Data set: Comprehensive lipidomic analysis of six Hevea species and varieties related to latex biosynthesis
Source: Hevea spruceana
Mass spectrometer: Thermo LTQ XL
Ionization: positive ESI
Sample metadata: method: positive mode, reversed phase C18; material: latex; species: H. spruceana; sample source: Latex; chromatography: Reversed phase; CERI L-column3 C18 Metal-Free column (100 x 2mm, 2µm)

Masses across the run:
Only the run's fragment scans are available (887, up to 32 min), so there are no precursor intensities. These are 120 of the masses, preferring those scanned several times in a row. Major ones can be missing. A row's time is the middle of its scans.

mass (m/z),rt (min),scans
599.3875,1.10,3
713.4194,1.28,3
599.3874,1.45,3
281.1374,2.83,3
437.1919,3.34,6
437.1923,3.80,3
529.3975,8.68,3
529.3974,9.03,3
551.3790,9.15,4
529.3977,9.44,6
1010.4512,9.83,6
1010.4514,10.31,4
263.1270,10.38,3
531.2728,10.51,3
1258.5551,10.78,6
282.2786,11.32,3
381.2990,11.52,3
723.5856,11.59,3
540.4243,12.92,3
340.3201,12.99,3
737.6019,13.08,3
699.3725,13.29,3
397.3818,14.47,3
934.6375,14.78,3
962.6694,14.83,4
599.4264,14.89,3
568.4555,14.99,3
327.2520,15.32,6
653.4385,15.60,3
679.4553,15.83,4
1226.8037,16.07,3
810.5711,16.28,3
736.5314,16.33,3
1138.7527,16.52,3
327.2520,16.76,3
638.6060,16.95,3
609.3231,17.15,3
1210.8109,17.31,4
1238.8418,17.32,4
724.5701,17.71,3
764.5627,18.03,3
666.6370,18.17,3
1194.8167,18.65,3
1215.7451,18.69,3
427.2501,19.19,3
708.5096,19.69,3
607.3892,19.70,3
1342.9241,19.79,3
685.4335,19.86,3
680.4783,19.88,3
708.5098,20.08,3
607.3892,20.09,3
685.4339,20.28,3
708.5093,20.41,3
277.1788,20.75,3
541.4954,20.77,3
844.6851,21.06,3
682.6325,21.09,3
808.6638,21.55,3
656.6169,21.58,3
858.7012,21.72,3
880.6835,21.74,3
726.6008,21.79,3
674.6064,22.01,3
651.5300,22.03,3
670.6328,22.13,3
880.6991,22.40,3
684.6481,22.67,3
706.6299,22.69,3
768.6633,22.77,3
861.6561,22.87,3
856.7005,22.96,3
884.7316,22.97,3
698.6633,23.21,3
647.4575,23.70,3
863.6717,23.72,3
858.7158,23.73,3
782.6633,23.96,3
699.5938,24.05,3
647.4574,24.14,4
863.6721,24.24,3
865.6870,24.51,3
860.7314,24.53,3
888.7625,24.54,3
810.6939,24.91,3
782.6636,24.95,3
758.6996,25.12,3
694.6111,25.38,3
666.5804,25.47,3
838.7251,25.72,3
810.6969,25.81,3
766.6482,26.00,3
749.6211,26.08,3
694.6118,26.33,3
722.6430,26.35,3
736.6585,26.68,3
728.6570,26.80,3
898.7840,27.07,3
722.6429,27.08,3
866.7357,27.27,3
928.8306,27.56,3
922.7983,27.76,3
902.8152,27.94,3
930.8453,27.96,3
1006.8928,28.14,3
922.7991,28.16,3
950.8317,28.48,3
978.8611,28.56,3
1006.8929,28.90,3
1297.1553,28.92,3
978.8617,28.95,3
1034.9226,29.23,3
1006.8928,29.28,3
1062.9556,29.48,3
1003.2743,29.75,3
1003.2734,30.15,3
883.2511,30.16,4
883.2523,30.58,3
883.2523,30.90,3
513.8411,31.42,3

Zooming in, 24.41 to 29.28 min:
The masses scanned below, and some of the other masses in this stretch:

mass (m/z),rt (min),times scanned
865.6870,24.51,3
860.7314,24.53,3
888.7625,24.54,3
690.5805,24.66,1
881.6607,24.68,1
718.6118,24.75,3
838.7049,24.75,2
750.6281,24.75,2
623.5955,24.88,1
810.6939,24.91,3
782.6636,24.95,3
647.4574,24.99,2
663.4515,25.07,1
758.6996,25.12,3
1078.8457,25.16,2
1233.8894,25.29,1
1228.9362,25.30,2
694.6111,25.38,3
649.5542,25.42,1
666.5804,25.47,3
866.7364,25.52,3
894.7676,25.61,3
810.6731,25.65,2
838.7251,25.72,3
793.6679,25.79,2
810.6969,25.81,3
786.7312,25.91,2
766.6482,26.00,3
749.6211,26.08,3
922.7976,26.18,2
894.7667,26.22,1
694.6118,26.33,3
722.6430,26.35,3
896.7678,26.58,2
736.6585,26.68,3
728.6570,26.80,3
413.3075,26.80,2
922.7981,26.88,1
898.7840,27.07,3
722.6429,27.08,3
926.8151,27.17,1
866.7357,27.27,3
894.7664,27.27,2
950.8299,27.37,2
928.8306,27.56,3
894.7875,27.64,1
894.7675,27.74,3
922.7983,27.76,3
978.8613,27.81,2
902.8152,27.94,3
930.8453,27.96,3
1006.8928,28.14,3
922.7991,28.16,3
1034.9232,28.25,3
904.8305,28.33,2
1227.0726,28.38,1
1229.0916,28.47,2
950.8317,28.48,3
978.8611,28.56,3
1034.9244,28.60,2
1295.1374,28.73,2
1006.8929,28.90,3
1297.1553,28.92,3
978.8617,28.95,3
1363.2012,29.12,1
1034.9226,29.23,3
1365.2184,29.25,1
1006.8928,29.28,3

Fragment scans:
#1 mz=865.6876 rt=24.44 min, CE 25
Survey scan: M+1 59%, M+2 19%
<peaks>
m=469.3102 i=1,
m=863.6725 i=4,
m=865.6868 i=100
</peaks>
Ion formula C53H94NaO7+; adduct and structure open. Another ion of the same compound would help confirm this.

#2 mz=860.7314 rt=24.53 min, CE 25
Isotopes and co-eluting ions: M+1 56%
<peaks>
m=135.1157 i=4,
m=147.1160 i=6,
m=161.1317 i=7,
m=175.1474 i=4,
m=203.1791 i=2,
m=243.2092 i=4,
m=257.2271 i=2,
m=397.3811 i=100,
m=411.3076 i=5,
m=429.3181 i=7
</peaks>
C53H98NO7+; most likely C53H94O7 as [M+NH4]+. No structure assigned. Estimated probability 0.95.
Annotated peaks: 135.1157 C10H15+; 147.1160 C11H15+; 161.1317 C12H17+; 397.3811 C29H49+; 411.3076 C24H43O5+; 429.3181 C24H45O6+

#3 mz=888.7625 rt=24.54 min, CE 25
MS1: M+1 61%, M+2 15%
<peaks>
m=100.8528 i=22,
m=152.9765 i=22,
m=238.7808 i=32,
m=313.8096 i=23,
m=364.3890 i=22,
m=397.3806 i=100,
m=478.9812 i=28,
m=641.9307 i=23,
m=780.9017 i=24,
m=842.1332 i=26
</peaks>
Best ion formula, uncertain: C55H102NO7+. A better scan would help confirm this. Some main peaks are unassigned, so the spectrum may be mixed.

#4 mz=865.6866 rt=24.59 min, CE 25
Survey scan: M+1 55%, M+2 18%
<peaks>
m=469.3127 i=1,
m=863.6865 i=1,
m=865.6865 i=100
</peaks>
Comes out with scan 2, and together they fit one molecule, C53H94O7, as [M+NH4]+ there and [M+Na]+ here. Tentatively CCCCCCCCCCCCCCCCCC(=O)OCC1OC(OC2CCC3(C)C(=CCC4C3CCC3(C)C(C(C)CCC(CC)C(C)C)CCC43)C2)C(O)C(O)C1O or a related isomer (C53H94O7, [M+Na]+). Estimated probability 0.58.
Annotated peaks: 469.3127 C26H45O7+; 865.6865 C53H94NaO7+ (precursor)
Possible structures for C53H94O7 [M+Na]+ (probability): CCCCCCCCCCCCCCCCCC(=O)OCC1OC(OC2CCC3(C)C(=CCC4C3CCC3(C)C(C(C)CCC(CC)C(C)C)CCC43)C2)C(O)C(O)C1O (0.19); something else (0.81)

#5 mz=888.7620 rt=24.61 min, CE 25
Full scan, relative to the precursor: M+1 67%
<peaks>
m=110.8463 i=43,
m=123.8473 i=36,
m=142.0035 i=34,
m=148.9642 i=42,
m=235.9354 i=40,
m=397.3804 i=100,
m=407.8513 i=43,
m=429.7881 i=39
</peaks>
Best ion formula, uncertain: C55H102NO7+. A better scan would help confirm this. Some main peaks are unassigned, so the spectrum may be mixed.

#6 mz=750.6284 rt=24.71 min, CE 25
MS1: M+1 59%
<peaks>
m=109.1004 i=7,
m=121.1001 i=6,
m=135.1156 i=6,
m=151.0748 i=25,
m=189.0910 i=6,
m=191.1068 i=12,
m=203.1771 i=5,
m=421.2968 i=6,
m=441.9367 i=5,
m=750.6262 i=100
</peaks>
Fragments with one fitting formula: 151.0748 C9H11O2+, 121.1001 C9H13+, 109.1004 C8H13+.

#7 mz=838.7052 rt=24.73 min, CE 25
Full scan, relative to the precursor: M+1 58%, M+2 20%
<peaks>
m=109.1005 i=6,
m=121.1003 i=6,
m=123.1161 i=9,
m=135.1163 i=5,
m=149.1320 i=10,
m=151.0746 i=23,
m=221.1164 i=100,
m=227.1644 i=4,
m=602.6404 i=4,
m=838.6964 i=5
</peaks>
Fragments with one fitting formula: 151.0746 C9H11O2+, 149.1320 C11H17+, 135.1163 C10H15+, 123.1161 C9H15+, 121.1003 C9H13+, 109.1005 C8H13+.

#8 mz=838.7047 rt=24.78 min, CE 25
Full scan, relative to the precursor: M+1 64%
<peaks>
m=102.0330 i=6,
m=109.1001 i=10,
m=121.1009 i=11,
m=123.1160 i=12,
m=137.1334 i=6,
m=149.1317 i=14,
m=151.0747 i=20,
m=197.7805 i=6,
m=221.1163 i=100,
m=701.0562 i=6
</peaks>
Fragments with one fitting formula: 151.0747 C9H11O2+, 149.1317 C11H17+, 123.1160 C9H15+, 121.1009 C9H13+, 109.1001 C8H13+, 102.0330 C7H4N+.

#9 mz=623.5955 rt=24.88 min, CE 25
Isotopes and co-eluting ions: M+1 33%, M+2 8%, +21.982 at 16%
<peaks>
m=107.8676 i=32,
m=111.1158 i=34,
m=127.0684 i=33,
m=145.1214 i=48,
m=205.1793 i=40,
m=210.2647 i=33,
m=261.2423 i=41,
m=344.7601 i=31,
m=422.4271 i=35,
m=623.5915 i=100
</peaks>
Best ion formula, uncertain: C40H79O4+.

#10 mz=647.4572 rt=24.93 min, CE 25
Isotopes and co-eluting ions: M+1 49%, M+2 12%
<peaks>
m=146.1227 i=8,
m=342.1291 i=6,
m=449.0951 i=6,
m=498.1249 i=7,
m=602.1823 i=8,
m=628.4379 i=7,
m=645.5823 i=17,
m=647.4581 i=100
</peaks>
Best ion formula, uncertain: C42H64O3P+. A better scan would help confirm this.

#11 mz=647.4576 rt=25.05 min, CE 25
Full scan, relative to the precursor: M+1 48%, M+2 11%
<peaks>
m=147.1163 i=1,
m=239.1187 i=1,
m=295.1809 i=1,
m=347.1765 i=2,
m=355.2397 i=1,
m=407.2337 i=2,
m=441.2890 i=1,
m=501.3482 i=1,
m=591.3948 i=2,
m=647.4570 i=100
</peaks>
C42H64O3P+; most likely C42H63O3P as [M+H]+. No structure assigned. Estimated probability 0.82. Class: Benzene and substituted derivatives.
Annotated peaks: 147.1163 C11H15+; 355.2397 C27H31+; 501.3482 C31H50O3P+ (C11H14 lost); 591.3948 C38H56O3P+ (C4H8 lost); 647.4570 C42H64O3P+ (precursor)

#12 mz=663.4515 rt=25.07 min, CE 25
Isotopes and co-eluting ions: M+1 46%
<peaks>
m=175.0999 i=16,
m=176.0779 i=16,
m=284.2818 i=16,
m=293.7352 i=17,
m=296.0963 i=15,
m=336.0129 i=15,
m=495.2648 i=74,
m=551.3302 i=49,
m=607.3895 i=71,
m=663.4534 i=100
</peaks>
Ion formula C42H64O4P+; adduct and structure open. A better scan would help confirm this.

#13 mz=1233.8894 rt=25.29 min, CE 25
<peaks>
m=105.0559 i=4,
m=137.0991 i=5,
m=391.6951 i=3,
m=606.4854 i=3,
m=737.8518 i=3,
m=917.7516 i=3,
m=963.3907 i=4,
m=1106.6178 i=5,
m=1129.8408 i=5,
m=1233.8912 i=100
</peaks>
Best ion formula, uncertain: C63H117N12O12+.

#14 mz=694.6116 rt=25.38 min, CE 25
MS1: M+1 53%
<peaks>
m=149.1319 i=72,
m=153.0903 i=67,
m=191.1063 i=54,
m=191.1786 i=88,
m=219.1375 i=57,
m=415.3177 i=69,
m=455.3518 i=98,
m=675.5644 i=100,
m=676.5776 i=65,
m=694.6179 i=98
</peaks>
Fragments with one fitting formula: 153.0903 C9H13O2+, 149.1319 C11H17+.

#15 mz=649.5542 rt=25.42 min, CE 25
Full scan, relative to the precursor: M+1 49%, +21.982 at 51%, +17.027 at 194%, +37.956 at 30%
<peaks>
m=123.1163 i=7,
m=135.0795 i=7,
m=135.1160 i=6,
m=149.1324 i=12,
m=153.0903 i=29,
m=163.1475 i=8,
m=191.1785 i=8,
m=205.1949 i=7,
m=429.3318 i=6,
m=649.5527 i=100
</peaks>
C44H73O3+; most likely C44H72O3 as [M+H]+. No structure assigned. Another ion of the same compound would help confirm this. Estimated probability 0.82.
Annotated peaks: 123.1163 C9H15+; 135.0795 C9H11O+; 135.1160 C10H15+; 149.1324 C11H17+; 153.0903 C9H13O2+; 163.1475 C12H19+; 191.1785 C14H23+; 205.1949 C15H25+; 649.5527 C44H73O3+ (precursor)

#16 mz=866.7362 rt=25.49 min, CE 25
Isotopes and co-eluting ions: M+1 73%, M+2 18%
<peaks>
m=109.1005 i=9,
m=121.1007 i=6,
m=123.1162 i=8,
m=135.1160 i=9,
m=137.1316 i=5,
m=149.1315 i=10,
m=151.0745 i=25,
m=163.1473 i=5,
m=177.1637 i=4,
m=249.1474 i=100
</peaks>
Fragments with one fitting formula: 149.1315 C11H17+, 135.1160 C10H15+, 123.1162 C9H15+, 121.1007 C9H13+, 109.1005 C8H13+.

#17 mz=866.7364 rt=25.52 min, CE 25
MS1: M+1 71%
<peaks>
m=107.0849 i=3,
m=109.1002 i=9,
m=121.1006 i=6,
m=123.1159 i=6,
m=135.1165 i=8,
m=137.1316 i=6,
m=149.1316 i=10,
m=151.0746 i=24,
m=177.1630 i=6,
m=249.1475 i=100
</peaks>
Fragments with one fitting formula: 151.0746 C9H11O2+, 149.1316 C11H17+, 137.1316 C10H17+, 135.1165 C10H15+, 123.1159 C9H15+, 121.1006 C9H13+, 109.1002 C8H13+.

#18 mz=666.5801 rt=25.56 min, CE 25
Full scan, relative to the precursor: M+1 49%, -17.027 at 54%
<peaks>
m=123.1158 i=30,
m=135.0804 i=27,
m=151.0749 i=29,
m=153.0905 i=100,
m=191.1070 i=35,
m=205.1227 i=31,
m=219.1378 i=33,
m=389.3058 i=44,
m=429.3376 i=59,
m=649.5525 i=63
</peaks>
Comes out with scan 15, and together they fit one molecule, C44H72O3, as [M+H]+ there and [M+NH4]+ here. That would make the ion C44H76NO3+.

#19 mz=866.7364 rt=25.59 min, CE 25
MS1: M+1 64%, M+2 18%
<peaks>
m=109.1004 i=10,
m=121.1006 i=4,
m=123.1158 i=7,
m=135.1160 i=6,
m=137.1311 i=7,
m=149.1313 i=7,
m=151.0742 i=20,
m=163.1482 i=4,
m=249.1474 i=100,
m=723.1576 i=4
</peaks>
Fragments with one fitting formula: 149.1313 C11H17+, 135.1160 C10H15+, 123.1158 C9H15+, 109.1004 C8H13+.

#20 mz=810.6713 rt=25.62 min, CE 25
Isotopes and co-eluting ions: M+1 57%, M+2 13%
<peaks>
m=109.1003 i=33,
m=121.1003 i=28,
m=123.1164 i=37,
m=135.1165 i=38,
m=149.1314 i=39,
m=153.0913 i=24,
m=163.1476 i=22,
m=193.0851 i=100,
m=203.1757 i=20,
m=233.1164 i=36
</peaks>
Fragments with one fitting formula: 163.1476 C12H19+, 149.1314 C11H17+, 135.1165 C10H15+, 123.1164 C9H15+, 121.1003 C9H13+, 109.1003 C8H13+.

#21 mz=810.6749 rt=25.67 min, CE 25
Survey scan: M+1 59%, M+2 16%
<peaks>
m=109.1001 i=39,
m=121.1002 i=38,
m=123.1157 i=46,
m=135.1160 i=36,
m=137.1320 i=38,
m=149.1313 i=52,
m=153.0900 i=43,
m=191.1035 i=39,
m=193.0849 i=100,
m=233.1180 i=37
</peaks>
Fragments with one fitting formula: 149.1313 C11H17+, 137.1320 C10H17+, 135.1160 C10H15+, 121.1002 C9H13+.

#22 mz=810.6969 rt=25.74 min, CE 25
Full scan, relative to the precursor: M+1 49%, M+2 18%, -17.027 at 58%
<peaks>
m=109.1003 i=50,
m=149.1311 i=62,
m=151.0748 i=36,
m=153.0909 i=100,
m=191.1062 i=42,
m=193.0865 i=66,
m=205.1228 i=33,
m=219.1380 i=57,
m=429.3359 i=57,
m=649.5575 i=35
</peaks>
Fragments with one fitting formula: 151.0748 C9H11O2+, 109.1003 C8H13+.

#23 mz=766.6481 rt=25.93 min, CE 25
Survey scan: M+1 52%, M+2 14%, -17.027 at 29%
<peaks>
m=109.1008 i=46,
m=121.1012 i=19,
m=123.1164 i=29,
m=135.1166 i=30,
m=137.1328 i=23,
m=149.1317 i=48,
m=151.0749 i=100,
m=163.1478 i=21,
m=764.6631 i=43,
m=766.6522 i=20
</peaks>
Best ion formula, uncertain: C53H84NO2+. Another ion of the same compound would help confirm this. Estimated probability 0.69.
Annotated peaks: 109.1008 C8H13+; 121.1012 C9H13+; 123.1164 C9H15+; 135.1166 C10H15+; 137.1328 C10H17+; 149.1317 C11H17+; 151.0749 C9H11O2+; 163.1478 C12H19+; 766.6522 C53H84NO2+ (precursor)

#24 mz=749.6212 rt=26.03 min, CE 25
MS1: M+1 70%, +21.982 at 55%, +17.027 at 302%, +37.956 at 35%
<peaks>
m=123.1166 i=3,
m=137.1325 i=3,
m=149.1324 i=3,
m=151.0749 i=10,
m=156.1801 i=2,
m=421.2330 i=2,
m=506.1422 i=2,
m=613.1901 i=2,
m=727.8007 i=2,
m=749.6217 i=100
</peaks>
Best ion formula, uncertain: C53H81O2+. Estimated probability 0.88. Class: Prenol lipids.
Annotated peaks: 123.1166 C9H15+; 137.1325 C10H17+; 149.1324 C11H17+; 151.0749 C9H11O2+; 749.6217 C53H81O2+ (precursor)
Possible structures for C53H80O2 [M+H]+ (probability): Plastoquinone, CC(C)=CCCC(C)=CCCC(C)=CCCC(C)=CCCC(C)=CCCC(C)=CCCC(C)=CCCC(C)=CCCC(C)=CCC1=CC(=O)C(C)=C(C)C1=O (0.50); CC(C)=CCCC(C)=CCCC(C)=CCCC(C)=CCCC(C)=CCCC=C(C)CCC(C)=CCCC(C)=CCCC(C)=CCC1=CC(=O)C(C)=C(C)C1=O (0.15); CC(C)=CCCC(C)=CCCC(C)=CCCC(C)=CCCC(C)=CCCC(C)=CCCC(C)=CCCC(C)=CCCC(C)=CCCC1=CC(=O)C=C(C)C1=O (0.05); something else (0.30)

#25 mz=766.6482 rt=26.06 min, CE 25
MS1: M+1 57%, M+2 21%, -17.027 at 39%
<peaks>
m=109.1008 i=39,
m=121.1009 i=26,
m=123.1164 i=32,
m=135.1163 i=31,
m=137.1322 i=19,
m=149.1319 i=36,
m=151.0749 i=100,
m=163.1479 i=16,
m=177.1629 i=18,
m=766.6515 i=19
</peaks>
C53H84NO2+; most likely C53H80O2 as [M+NH4]+. No structure assigned. Estimated probability 0.84.
Annotated peaks: 109.1008 C8H13+; 121.1009 C9H13+; 123.1164 C9H15+; 135.1163 C10H15+; 137.1322 C10H17+; 149.1319 C11H17+; 151.0749 C9H11O2+; 163.1479 C12H19+; 177.1629 C13H21+; 766.6515 C53H84NO2+ (precursor)
Possible structures for C53H80O2 [M+NH4]+ (probability): Plastoquinone, CC(C)=CCCC(C)=CCCC(C)=CCCC(C)=CCCC(C)=CCCC(C)=CCCC(C)=CCCC(C)=CCCC(C)=CCC1=CC(=O)C(C)=C(C)C1=O (0.46); CC(C)=CCCC(C)=CCCC(C)=CCCC(C)=CCCC(C)=CCCC=C(C)CCC(C)=CCCC(C)=CCCC(C)=CCC1=CC(=O)C(C)=C(C)C1=O (0.04); something else (0.50)

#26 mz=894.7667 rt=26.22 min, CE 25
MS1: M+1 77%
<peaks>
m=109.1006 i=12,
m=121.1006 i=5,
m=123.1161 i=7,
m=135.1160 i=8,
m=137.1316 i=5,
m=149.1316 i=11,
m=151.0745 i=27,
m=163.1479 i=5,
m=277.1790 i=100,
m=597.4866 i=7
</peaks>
Fragments with one fitting formula: 149.1316 C11H17+, 135.1160 C10H15+, 123.1161 C9H15+, 121.1006 C9H13+, 109.1006 C8H13+.

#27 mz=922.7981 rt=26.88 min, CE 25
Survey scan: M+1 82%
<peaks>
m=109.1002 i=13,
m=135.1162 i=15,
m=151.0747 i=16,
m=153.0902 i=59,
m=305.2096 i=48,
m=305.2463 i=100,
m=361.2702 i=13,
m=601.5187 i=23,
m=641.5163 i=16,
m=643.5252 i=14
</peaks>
Fragments with one fitting formula: 153.0902 C9H13O2+, 151.0747 C9H11O2+, 135.1162 C10H15+, 109.1002 C8H13+.

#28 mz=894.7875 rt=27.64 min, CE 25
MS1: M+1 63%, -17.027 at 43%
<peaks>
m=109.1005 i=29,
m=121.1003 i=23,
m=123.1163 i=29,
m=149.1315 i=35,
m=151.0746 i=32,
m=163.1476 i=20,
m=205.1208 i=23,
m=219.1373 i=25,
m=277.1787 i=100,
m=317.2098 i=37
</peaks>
Fragments with one fitting formula: 163.1476 C12H19+, 151.0746 C9H11O2+, 149.1315 C11H17+, 123.1163 C9H15+, 121.1003 C9H13+, 109.1005 C8H13+.

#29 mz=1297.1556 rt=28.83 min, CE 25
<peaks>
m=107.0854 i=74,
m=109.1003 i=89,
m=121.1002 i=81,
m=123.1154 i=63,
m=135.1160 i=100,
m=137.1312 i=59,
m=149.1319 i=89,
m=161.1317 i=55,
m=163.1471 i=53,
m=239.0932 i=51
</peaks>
Fragments with one fitting formula: 163.1471 C12H19+, 161.1317 C12H17+, 149.1319 C11H17+, 135.1160 C10H15+, 121.1002 C9H13+, 109.1003 C8H13+, 107.0854 C8H11+.

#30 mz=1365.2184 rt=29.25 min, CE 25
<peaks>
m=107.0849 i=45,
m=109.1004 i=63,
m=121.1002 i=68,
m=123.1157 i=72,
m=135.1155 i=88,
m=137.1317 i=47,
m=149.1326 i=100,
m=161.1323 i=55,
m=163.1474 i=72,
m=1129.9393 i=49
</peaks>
Fragments with one fitting formula: 163.1474 C12H19+, 137.1317 C10H17+, 121.1002 C9H13+, 109.1004 C8H13+, 107.0849 C8H11+.

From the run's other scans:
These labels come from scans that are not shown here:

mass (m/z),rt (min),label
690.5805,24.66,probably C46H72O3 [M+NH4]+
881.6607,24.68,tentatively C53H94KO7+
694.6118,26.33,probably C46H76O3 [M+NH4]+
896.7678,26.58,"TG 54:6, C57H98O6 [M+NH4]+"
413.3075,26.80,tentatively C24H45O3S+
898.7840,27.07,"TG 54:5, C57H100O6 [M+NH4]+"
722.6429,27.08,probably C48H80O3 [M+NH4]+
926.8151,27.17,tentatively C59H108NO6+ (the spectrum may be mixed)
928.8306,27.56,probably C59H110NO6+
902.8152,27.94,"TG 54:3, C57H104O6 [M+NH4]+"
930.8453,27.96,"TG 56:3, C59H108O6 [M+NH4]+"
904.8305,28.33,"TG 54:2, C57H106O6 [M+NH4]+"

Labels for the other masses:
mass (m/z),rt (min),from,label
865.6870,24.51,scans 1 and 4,"tentatively CCCCCCCCCCCCCCCCCC(=O)OCC1OC(OC2CCC3(C)C(=CCC4C3CCC3(C)C(C(C)CCC(CC)C(C)C)CCC43)C2)C(O)C(O)C1O or an isomer, C53H94O7 [M+Na]+"
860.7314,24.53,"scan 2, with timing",probably [M+NH4]+ of the molecule that gives 865.6870 (C53H94O7)
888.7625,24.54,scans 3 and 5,tentatively C55H102NO7+ (the spectrum may be mixed)
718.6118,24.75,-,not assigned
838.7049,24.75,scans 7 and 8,not assigned
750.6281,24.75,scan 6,not assigned
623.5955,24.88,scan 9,tentatively C40H79O4+
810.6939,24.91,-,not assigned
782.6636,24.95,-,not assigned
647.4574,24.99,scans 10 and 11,probably C42H63O3P [M+H]+
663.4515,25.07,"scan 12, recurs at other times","probably C42H64O4P+ (perhaps background, or a peak's tail)"
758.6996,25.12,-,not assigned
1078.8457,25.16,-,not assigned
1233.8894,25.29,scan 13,tentatively C63H117N12O12+
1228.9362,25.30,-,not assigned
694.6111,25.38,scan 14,not assigned
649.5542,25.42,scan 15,probably C44H72O3 [M+H]+
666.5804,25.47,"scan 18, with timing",probably [M+NH4]+ of the molecule that gives 649.5542 (C44H72O3)
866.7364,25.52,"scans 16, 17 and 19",not assigned
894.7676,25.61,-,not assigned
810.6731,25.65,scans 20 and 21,not assigned
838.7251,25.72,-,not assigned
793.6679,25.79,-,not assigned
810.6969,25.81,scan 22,not assigned
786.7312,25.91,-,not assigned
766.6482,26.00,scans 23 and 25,probably C53H80O2 [M+NH4]+
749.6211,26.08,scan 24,tentatively C53H81O2+
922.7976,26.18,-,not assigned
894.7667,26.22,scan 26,not assigned
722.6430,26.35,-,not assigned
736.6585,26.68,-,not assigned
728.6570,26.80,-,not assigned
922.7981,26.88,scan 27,not assigned
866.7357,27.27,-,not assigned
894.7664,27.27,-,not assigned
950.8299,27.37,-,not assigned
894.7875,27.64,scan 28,not assigned
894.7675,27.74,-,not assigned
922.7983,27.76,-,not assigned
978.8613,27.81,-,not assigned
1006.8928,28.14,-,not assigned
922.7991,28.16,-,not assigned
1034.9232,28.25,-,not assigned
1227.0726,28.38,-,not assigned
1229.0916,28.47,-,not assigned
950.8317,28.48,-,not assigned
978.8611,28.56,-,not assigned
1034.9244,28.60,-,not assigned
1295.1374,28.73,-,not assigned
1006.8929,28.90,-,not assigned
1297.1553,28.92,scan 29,not assigned
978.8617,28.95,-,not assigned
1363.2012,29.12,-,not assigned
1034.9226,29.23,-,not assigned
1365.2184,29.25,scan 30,not assigned
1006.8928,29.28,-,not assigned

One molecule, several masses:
- At 24.51 min, 2 masses probably come from one molecule, tentatively CCCCCCCCCCCCCCCCCC(=O)OCC1OC(OC2CCC3(C)C(=CCC4C3CCC3(C)C(C(C)CCC(CC)C(C)C)CCC43)C2)C(O)C(O)C1O or an isomer (C53H94O7): 865.6870 [M+Na]+ and 860.7314 [M+NH4]+.
- At 25.42 min, 2 masses probably come from one molecule, C44H72O3: 649.5542 [M+H]+ and 666.5804 [M+NH4]+.